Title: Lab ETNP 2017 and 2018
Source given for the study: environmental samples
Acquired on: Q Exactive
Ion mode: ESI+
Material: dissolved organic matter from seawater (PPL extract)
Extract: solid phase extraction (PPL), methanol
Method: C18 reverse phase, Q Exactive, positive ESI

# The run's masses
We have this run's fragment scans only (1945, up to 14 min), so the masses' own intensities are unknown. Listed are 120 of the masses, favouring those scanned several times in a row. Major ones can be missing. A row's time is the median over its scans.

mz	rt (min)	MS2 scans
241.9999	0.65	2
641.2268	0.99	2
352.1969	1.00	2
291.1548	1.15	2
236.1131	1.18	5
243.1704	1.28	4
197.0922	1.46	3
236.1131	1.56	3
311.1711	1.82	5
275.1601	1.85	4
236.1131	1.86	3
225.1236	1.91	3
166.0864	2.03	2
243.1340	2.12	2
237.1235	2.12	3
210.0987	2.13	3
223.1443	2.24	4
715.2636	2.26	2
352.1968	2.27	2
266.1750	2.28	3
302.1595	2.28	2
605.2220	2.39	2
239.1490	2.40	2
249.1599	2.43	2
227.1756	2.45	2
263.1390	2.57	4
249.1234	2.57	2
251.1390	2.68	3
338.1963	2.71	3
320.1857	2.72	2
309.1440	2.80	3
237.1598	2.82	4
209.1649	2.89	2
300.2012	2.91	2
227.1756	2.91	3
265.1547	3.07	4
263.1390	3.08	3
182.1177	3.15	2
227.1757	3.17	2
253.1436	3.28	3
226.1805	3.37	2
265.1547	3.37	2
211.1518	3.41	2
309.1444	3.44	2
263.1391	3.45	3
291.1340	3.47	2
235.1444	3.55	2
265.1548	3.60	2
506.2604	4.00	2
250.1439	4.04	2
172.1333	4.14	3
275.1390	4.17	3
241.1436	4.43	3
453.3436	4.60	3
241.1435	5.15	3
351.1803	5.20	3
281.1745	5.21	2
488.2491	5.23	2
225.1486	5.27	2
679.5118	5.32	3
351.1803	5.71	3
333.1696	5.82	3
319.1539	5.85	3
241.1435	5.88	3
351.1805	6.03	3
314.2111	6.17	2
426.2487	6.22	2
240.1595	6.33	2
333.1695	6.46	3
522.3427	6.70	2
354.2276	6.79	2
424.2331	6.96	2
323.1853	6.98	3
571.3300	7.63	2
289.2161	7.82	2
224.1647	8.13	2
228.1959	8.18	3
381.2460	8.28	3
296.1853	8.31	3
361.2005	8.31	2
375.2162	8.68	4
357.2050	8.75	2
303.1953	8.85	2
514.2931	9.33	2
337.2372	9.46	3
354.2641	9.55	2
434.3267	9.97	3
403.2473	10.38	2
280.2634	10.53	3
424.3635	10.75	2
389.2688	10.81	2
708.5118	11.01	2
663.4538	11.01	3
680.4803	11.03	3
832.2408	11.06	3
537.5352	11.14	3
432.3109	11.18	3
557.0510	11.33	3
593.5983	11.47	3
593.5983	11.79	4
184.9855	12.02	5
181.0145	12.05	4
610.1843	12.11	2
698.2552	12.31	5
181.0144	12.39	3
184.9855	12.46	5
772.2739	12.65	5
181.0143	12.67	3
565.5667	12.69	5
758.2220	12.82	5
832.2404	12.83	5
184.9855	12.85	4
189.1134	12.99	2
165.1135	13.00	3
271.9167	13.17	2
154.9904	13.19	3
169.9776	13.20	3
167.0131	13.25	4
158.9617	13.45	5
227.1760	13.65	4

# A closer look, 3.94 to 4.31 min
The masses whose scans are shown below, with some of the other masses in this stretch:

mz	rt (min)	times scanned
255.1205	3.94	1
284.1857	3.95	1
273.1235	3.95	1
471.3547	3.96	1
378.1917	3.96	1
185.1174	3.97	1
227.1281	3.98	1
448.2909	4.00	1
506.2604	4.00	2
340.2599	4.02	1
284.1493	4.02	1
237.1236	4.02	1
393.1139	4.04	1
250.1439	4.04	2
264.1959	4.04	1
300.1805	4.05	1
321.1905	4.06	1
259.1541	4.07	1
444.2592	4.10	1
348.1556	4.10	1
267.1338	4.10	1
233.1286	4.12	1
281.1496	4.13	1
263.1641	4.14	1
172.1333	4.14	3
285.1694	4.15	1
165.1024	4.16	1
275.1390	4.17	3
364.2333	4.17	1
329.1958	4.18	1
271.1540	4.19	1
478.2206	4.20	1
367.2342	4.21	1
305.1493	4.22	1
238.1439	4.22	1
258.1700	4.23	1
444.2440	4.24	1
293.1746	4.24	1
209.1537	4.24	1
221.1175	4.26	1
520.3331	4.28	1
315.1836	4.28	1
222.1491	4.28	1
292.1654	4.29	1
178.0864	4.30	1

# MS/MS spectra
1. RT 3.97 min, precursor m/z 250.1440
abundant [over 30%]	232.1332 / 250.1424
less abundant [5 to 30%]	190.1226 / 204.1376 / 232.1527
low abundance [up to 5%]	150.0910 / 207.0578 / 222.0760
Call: The ion is C14H20NO3+. (p = 0.98).
Annotated peaks:
m/z 250.1424 precursor
m/z 232.1332 C14H18NO2+
m/z 204.1376 C13H18NO+
m/z 190.1226 C12H16NO+
m/z 150.0910 C9H12NO+

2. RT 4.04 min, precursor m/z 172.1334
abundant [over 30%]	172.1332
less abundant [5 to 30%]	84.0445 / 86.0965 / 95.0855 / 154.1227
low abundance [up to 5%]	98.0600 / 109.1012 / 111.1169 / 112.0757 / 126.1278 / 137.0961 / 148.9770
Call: C9H18NO2+; most likely C9H17NO2 as [M+H]+. No structure assigned. (p = 0.87).
Annotated peaks:
m/z 172.1332 precursor
m/z 154.1227 C9H16NO+
m/z 137.0961 C9H13O+
m/z 126.1278 C8H16N+
m/z 112.0757 C6H10NO+
m/z 111.1169 C8H15+
m/z 109.1012 C8H13+
m/z 98.0600 C5H8NO+
m/z 95.0855 C7H11+
m/z 86.0965 C5H12N+
m/z 84.0445 C4H6NO+

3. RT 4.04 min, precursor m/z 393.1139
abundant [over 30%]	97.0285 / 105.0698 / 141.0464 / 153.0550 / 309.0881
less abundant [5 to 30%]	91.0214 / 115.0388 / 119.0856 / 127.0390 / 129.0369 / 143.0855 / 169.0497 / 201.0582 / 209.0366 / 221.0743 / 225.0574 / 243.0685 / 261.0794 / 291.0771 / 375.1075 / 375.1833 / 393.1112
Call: By mass alone: 169.0497 C8H9O4+, 153.0550 C8H9O3+, 143.0855 C11H11+, 127.0390 C6H7O3+, 119.0856 C9H11+, 115.0388 C5H7O3+, 105.0698 C8H9+, 97.0285 C5H5O2+. No formula scored well. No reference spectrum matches.

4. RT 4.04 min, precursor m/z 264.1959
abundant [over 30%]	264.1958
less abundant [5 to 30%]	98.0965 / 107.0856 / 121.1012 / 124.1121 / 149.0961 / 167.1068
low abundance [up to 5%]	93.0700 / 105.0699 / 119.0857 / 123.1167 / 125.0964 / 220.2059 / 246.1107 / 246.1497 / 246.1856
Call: The ion is C16H26NO2+. (p = 1.00).
Annotated peaks:
m/z 264.1958 precursor
m/z 246.1856 C16H24NO+
m/z 220.2059 C15H26N+
m/z 167.1068 C10H15O2+
m/z 149.0961 C10H13O+
m/z 125.0964 C8H13O+
m/z 124.1121 C8H14N+
m/z 123.1167 C9H15+
m/z 119.0857 C9H11+
m/z 107.0856 C8H11+
m/z 105.0699 C8H9+
m/z 98.0965 C6H12N+
m/z 93.0700 C7H9+

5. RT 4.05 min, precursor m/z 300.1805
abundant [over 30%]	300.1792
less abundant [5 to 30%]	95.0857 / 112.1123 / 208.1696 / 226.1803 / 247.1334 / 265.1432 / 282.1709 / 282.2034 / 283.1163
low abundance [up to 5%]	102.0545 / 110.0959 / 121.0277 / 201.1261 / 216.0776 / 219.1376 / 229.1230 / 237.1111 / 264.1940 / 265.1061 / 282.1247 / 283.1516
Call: The ion is C15H26NO5+. (p = 0.99).
Annotated peaks:
m/z 300.1792 precursor
m/z 282.1709 C15H24NO4+
m/z 265.1432 C15H21O4+
m/z 247.1334 C15H19O3+
m/z 229.1230 C15H17O2+
m/z 226.1803 C13H24NO2+
m/z 219.1376 C14H19O2+
m/z 208.1696 C13H22NO+
m/z 121.0277 C7H5O2+
m/z 112.1123 C7H14N+
m/z 110.0959 C7H12N+
m/z 102.0545 C4H8NO2+
m/z 95.0857 C7H11+

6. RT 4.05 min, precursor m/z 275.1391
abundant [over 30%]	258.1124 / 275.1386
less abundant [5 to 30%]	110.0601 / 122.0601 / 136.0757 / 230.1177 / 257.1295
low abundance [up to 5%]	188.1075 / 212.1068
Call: The ion is C15H19N2O3+. (p = 1.00).
Annotated peaks:
m/z 275.1386 precursor
m/z 258.1124 C15H16NO3+
m/z 257.1295 C15H17N2O2+
m/z 230.1177 C14H16NO2+
m/z 212.1068 C14H14NO+
m/z 188.1075 C12H14NO+
m/z 136.0757 C8H10NO+
m/z 122.0601 C7H8NO+
m/z 110.0601 C6H8NO+

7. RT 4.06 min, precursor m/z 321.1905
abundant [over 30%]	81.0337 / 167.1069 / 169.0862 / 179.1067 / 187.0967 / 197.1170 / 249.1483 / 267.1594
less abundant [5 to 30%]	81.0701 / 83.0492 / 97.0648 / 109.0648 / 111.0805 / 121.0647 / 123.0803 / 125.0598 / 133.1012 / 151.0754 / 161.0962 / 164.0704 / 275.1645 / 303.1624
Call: Precursor loses 3 H2O to 267.1594. By mass alone: 121.0647 C8H9O+, 111.0805 C7H11O+, 109.0648 C7H9O+, 97.0648 C6H9O+, 83.0492 C5H7O+, 81.0701 C6H9+, 81.0337 C5H5O+. Tentative formulas, best first: C15H29O7+ 0.24. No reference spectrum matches.

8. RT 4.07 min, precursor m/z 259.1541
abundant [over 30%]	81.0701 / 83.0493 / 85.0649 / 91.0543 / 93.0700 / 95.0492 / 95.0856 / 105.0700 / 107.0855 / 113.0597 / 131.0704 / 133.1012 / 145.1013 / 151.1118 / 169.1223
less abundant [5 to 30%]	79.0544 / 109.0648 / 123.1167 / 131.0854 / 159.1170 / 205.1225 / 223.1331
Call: C13H23O5+; most likely C13H22O5 as [M+H]+. No structure assigned. (p = 0.74).
Annotated peaks:
m/z 223.1331 C13H19O3+
m/z 205.1225 C13H17O2+
m/z 169.1223 C10H17O2+
m/z 151.1118 C10H15O+
m/z 131.0854 C10H11+
m/z 131.0704 C6H11O3+
m/z 123.1167 C9H15+
m/z 113.0597 C6H9O2+
m/z 109.0648 C7H9O+
m/z 107.0855 C8H11+
m/z 105.0700 C8H9+
m/z 95.0856 C7H11+
m/z 95.0492 C6H7O+
m/z 93.0700 C7H9+
m/z 91.0543 C7H7+
m/z 85.0649 C5H9O+
m/z 83.0493 C5H7O+
m/z 81.0701 C6H9+
m/z 79.0544 C6H7+

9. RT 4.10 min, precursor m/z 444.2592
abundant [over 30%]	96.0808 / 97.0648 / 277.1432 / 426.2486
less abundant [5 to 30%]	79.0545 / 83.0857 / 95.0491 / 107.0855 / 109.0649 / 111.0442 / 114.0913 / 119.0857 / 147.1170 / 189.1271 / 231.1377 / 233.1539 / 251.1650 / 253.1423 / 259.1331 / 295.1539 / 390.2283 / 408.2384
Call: The ion is C22H38NO8+. (p = 0.99).
Annotated peaks:
m/z 426.2486 C22H36NO7+
m/z 408.2384 C22H34NO6+
m/z 390.2283 C22H32NO5+
m/z 295.1539 C16H23O5+
m/z 251.1650 C15H23O3+
m/z 233.1539 C15H21O2+
m/z 231.1377 C15H19O2+
m/z 189.1271 C13H17O+
m/z 147.1170 C11H15+
m/z 119.0857 C9H11+
m/z 114.0913 C6H12NO+
m/z 111.0442 C6H7O2+
m/z 109.0649 C7H9O+
m/z 107.0855 C8H11+
m/z 97.0648 C6H9O+
m/z 96.0808 C6H10N+
m/z 95.0491 C6H7O+
m/z 83.0857 C6H11+
m/z 79.0545 C6H7+

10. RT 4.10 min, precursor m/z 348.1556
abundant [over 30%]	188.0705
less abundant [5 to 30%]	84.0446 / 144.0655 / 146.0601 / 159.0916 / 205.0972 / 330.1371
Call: C17H22N3O5+; most likely C17H21N3O5 as [M+H]+. No structure assigned. (p = 0.95). Likely class: Carboxylic acids and derivatives.
Annotated peaks:
m/z 205.0972 C11H13N2O2+
m/z 188.0705 C11H10NO2+
m/z 159.0916 C10H11N2+
m/z 146.0601 C9H8NO+
m/z 144.0655 C6H10NO3+
m/z 84.0446 C4H6NO+

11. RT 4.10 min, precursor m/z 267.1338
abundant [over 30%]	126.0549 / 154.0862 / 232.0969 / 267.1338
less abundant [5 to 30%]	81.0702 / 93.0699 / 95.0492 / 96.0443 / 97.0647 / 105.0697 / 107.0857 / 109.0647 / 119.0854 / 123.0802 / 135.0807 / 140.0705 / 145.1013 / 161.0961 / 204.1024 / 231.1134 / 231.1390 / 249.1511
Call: The ion is C13H19N2O4+. (p = 0.97).
Annotated peaks:
m/z 267.1338 precursor
m/z 232.0969 C13H14NO3+
m/z 231.1134 C13H15N2O2+
m/z 204.1024 C12H14NO2+
m/z 161.0961 C11H13O+
m/z 154.0862 C8H12NO2+
m/z 140.0705 C7H10NO2+
m/z 135.0807 C9H11O+
m/z 126.0549 C6H8NO2+
m/z 123.0802 C8H11O+
m/z 119.0854 C9H11+
m/z 109.0647 C7H9O+
m/z 107.0857 C8H11+
m/z 105.0697 C8H9+
m/z 97.0647 C6H9O+
m/z 96.0443 C5H6NO+
m/z 95.0492 C6H7O+
m/z 93.0699 C7H9+
m/z 81.0702 C6H9+

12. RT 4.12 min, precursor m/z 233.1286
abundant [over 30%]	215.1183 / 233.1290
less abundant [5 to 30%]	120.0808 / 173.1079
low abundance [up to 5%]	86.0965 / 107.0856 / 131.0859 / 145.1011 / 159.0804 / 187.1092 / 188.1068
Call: The ion is C13H17N2O2+. (p = 0.99).
Annotated peaks:
m/z 233.1290 precursor
m/z 215.1183 C13H15N2O+
m/z 188.1068 C12H14NO+
m/z 173.1079 C11H13N2+
m/z 159.0804 C11H11O+
m/z 131.0859 C10H11+
m/z 120.0808 C8H10N+
m/z 107.0856 C8H11+
m/z 86.0965 C5H12N+

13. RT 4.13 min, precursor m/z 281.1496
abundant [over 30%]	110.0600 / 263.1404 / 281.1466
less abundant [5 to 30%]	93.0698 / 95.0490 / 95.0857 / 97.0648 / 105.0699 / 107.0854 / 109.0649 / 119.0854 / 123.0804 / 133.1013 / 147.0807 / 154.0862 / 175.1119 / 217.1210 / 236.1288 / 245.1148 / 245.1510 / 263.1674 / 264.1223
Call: Precursor loses NH3 to 264.1223. By mass alone: 154.0862 C8H12NO2+, 123.0804 C8H11O+, 119.0854 C9H11+, 110.0600 C6H8NO+, 109.0649 C7H9O+, 107.0854 C8H11+, 105.0699 C8H9+, 97.0648 C6H9O+, 95.0857 C7H11+, 95.0490 C6H7O+, 93.0698 C7H9+. No formula scored well. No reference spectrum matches.

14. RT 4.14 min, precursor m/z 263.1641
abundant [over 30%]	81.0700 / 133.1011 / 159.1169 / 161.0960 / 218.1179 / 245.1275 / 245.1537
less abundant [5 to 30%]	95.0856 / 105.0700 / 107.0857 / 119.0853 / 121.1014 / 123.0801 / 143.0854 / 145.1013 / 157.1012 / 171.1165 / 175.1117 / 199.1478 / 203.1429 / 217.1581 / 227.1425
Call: The ion is C16H23O3+. (p = 1.00).
Annotated peaks:
m/z 245.1537 C16H21O2+
m/z 227.1425 C16H19O+
m/z 217.1581 C15H21O+
m/z 203.1429 C14H19O+
m/z 199.1478 C15H19+
m/z 175.1117 C12H15O+
m/z 171.1165 C13H15+
m/z 161.0960 C11H13O+
m/z 157.1012 C12H13+
m/z 143.0854 C11H11+
m/z 123.0801 C8H11O+
m/z 119.0853 C9H11+
m/z 107.0857 C8H11+
m/z 105.0700 C8H9+
m/z 95.0856 C7H11+
m/z 81.0700 C6H9+

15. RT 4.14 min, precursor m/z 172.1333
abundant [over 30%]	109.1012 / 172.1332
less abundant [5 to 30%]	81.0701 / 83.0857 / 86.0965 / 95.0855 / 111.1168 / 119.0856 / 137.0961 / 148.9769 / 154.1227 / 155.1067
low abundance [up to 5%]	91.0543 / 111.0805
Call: The ion is C9H18NO2+. (p = 1.00).
Annotated peaks:
m/z 172.1332 precursor
m/z 155.1067 C9H15O2+
m/z 154.1227 C9H16NO+
m/z 137.0961 C9H13O+
m/z 119.0856 C9H11+
m/z 111.1168 C8H15+
m/z 111.0805 C7H11O+
m/z 109.1012 C8H13+
m/z 95.0855 C7H11+
m/z 91.0543 C7H7+
m/z 83.0857 C6H11+
m/z 81.0701 C6H9+

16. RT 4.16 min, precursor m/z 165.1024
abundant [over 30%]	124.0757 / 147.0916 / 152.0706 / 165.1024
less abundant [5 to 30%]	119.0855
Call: The ion is C9H13N2O+. (p = 1.00). Likely class: Pyridines and derivatives.
Annotated peaks:
m/z 165.1024 precursor
m/z 147.0916 C9H11N2+
m/z 124.0757 C7H10NO+

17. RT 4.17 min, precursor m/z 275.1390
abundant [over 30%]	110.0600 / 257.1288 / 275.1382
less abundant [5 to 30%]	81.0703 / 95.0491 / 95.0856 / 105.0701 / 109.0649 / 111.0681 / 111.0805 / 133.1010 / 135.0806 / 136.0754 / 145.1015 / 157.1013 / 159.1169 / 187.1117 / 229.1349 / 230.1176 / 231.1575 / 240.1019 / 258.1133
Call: The ion is C15H19N2O3+. (p = 1.00).
Annotated peaks:
m/z 275.1382 precursor
m/z 258.1133 C15H16NO3+
m/z 257.1288 C15H17N2O2+
m/z 240.1019 C15H14NO2+
m/z 230.1176 C14H16NO2+
m/z 187.1117 C13H15O+
m/z 157.1013 C12H13+
m/z 136.0754 C8H10NO+
m/z 135.0806 C9H11O+
m/z 111.0805 C7H11O+
m/z 110.0600 C6H8NO+
m/z 109.0649 C7H9O+
m/z 105.0701 C8H9+
m/z 95.0856 C7H11+
m/z 95.0491 C6H7O+
m/z 81.0703 C6H9+

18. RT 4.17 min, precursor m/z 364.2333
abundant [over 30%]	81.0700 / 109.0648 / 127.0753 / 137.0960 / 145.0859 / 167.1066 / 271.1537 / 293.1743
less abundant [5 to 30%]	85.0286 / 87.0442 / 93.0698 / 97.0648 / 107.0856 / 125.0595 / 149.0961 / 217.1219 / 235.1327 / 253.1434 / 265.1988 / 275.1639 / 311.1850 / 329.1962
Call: C17H34NO7+; most likely C17H30O7 as [M+NH4]+. No structure assigned. (p = 0.99).
Annotated peaks:
m/z 329.1962 C17H29O6+
m/z 311.1850 C17H27O5+
m/z 293.1743 C17H25O4+
m/z 275.1639 C17H23O3+
m/z 271.1537 C14H23O5+
m/z 253.1434 C14H21O4+
m/z 235.1327 C14H19O3+
m/z 217.1219 C14H17O2+
m/z 167.1066 C10H15O2+
m/z 149.0961 C10H13O+
m/z 137.0960 C9H13O+
m/z 127.0753 C7H11O2+
m/z 125.0595 C7H9O2+
m/z 109.0648 C7H9O+
m/z 107.0856 C8H11+
m/z 97.0648 C6H9O+
m/z 93.0698 C7H9+
m/z 87.0442 C4H7O2+
m/z 85.0286 C4H5O2+
m/z 81.0700 C6H9+

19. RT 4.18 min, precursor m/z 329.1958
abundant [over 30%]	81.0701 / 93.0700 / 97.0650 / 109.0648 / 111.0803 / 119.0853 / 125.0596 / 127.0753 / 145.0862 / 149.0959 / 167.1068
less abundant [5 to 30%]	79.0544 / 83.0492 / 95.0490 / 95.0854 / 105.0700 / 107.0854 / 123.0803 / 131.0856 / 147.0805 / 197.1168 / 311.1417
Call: Appears at about the same time as scan 18, and together they fit one molecule, C17H30O7, as [M+NH4]+ there and [M+H-H2O]+ here. Going by this scan only: Tentative formulas, best first: C17H29O6+ 0.90. If C17H29O6+: peaks explained: 197.1168 C11H17O3+, 167.1068 C10H15O2+, 149.0959 C10H13O+, 147.0805 C10H11O+, 131.0856 C10H11+, 127.0753 C7H11O2+, 125.0596 C7H9O2+, 123.0803 C8H11O+, 119.0853 C9H11+, 111.0803 C7H11O+, 109.0648 C7H9O+, 107.0854 C8H11+, 105.0700 C8H9+, 97.0650 C6H9O+, 95.0854 C7H11+, 95.0490 C6H7O+, 93.0700 C7H9+, 83.0492 C5H7O+, 81.0701 C6H9+, 79.0544 C6H7+. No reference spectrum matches.

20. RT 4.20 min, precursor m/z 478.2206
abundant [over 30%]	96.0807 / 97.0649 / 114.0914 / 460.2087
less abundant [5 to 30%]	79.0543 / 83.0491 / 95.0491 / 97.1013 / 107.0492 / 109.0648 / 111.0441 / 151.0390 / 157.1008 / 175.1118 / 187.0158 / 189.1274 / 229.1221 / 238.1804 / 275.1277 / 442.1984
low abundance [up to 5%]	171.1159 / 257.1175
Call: Precursor loses H2O to 460.2087, 2 H2O to 442.1984. Tentative formulas, best first: C21H37NO9P+ 0.61; C26H33NNaO6+ 0.26. Top candidate: [M+H]+ of C21H36NO9P. If C21H37NO9P+: fragment formulas: 460.2087 C21H35NO8P+, 442.1984 C21H33NO7P+, 257.1175 C16H17O3+, 238.1804 C14H24NO2+, 229.1221 C15H17O2+, 189.1274 C13H17O+, 187.0158 C7H8O4P+, 175.1118 C12H15O+, 171.1159 C13H15+, 157.1008 C12H13+, 151.0390 C8H7O3+, 114.0914 C6H12NO+, 111.0441 C6H7O2+, 109.0648 C7H9O+, 107.0492 C7H7O+, 97.1013 C7H13+, 97.0649 C6H9O+, 96.0807 C6H10N+, 95.0491 C6H7O+, 83.0491 C5H7O+, 79.0543 C6H7+. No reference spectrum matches.

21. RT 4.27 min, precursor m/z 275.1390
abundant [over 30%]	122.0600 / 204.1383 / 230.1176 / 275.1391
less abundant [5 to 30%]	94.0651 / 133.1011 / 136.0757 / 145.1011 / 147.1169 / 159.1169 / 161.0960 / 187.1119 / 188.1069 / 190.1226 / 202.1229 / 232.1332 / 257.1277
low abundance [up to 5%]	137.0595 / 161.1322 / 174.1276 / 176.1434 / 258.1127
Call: The ion is C15H19N2O3+. (p = 1.00).
Annotated peaks:
m/z 275.1391 precursor
m/z 258.1127 C15H16NO3+
m/z 257.1277 C15H17N2O2+
m/z 232.1332 C14H18NO2+
m/z 230.1176 C14H16NO2+
m/z 204.1383 C13H18NO+
m/z 202.1229 C13H16NO+
m/z 190.1226 C12H16NO+
m/z 188.1069 C12H14NO+
m/z 187.1119 C13H15O+
m/z 176.1434 C12H18N+
m/z 174.1276 C12H16N+
m/z 161.1322 C12H17+
m/z 161.0960 C11H13O+
m/z 147.1169 C11H15+
m/z 137.0595 C8H9O2+
m/z 136.0757 C8H10NO+
m/z 122.0600 C7H8NO+
m/z 94.0651 C6H8N+

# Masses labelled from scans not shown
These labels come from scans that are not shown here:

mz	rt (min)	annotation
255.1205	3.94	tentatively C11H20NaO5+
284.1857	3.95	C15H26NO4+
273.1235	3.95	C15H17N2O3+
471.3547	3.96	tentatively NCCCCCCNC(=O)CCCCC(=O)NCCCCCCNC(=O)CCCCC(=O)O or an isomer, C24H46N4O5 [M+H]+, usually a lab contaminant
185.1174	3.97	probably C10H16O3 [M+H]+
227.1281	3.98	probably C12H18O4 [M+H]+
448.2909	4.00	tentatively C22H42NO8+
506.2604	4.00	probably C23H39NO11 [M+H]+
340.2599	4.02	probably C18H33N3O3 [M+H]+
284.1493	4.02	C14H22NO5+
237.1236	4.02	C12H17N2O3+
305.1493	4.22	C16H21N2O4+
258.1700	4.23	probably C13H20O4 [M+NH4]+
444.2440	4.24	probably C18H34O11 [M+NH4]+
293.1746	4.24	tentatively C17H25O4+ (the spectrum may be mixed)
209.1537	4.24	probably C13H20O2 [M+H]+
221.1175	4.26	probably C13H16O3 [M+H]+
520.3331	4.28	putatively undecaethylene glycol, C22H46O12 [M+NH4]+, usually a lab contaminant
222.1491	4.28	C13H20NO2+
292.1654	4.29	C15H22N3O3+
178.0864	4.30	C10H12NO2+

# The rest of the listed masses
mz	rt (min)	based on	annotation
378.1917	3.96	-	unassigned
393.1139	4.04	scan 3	unassigned
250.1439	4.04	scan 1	C14H20NO3+
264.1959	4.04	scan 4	C16H26NO2+
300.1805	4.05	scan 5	C15H26NO5+
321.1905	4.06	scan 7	unassigned
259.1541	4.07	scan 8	probably C13H22O5 [M+H]+
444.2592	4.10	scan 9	C22H38NO8+
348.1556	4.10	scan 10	probably C17H21N3O5 [M+H]+
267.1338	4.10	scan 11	C13H19N2O4+
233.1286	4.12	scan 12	C13H17N2O2+
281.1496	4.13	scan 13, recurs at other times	unassigned (perhaps background, or a peak's tail)
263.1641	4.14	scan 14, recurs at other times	C16H23O3+ (perhaps background, or a peak's tail)
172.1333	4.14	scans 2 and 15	probably C9H17NO2 [M+H]+
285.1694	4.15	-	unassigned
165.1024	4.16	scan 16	C9H13N2O+
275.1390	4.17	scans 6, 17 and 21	C15H19N2O3+
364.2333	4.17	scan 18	probably C17H30O7 [M+NH4]+
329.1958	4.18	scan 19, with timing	probably [M+H-H2O]+ of the molecule that gives 364.2333 (C17H30O7)
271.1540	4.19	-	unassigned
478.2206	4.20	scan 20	unassigned
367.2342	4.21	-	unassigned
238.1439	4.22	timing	probably [M+NH4]+ of the molecule that gives 221.1175 (C13H16O3)
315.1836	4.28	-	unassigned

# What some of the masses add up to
- At 4.17 min, 2 masses probably come from one molecule, C17H30O7: 364.2333 [M+NH4]+ and 329.1958 [M+H-H2O]+.
- At 4.26 min, 2 masses probably come from one molecule, C13H16O3: 221.1175 [M+H]+ and 238.1439 [M+NH4]+.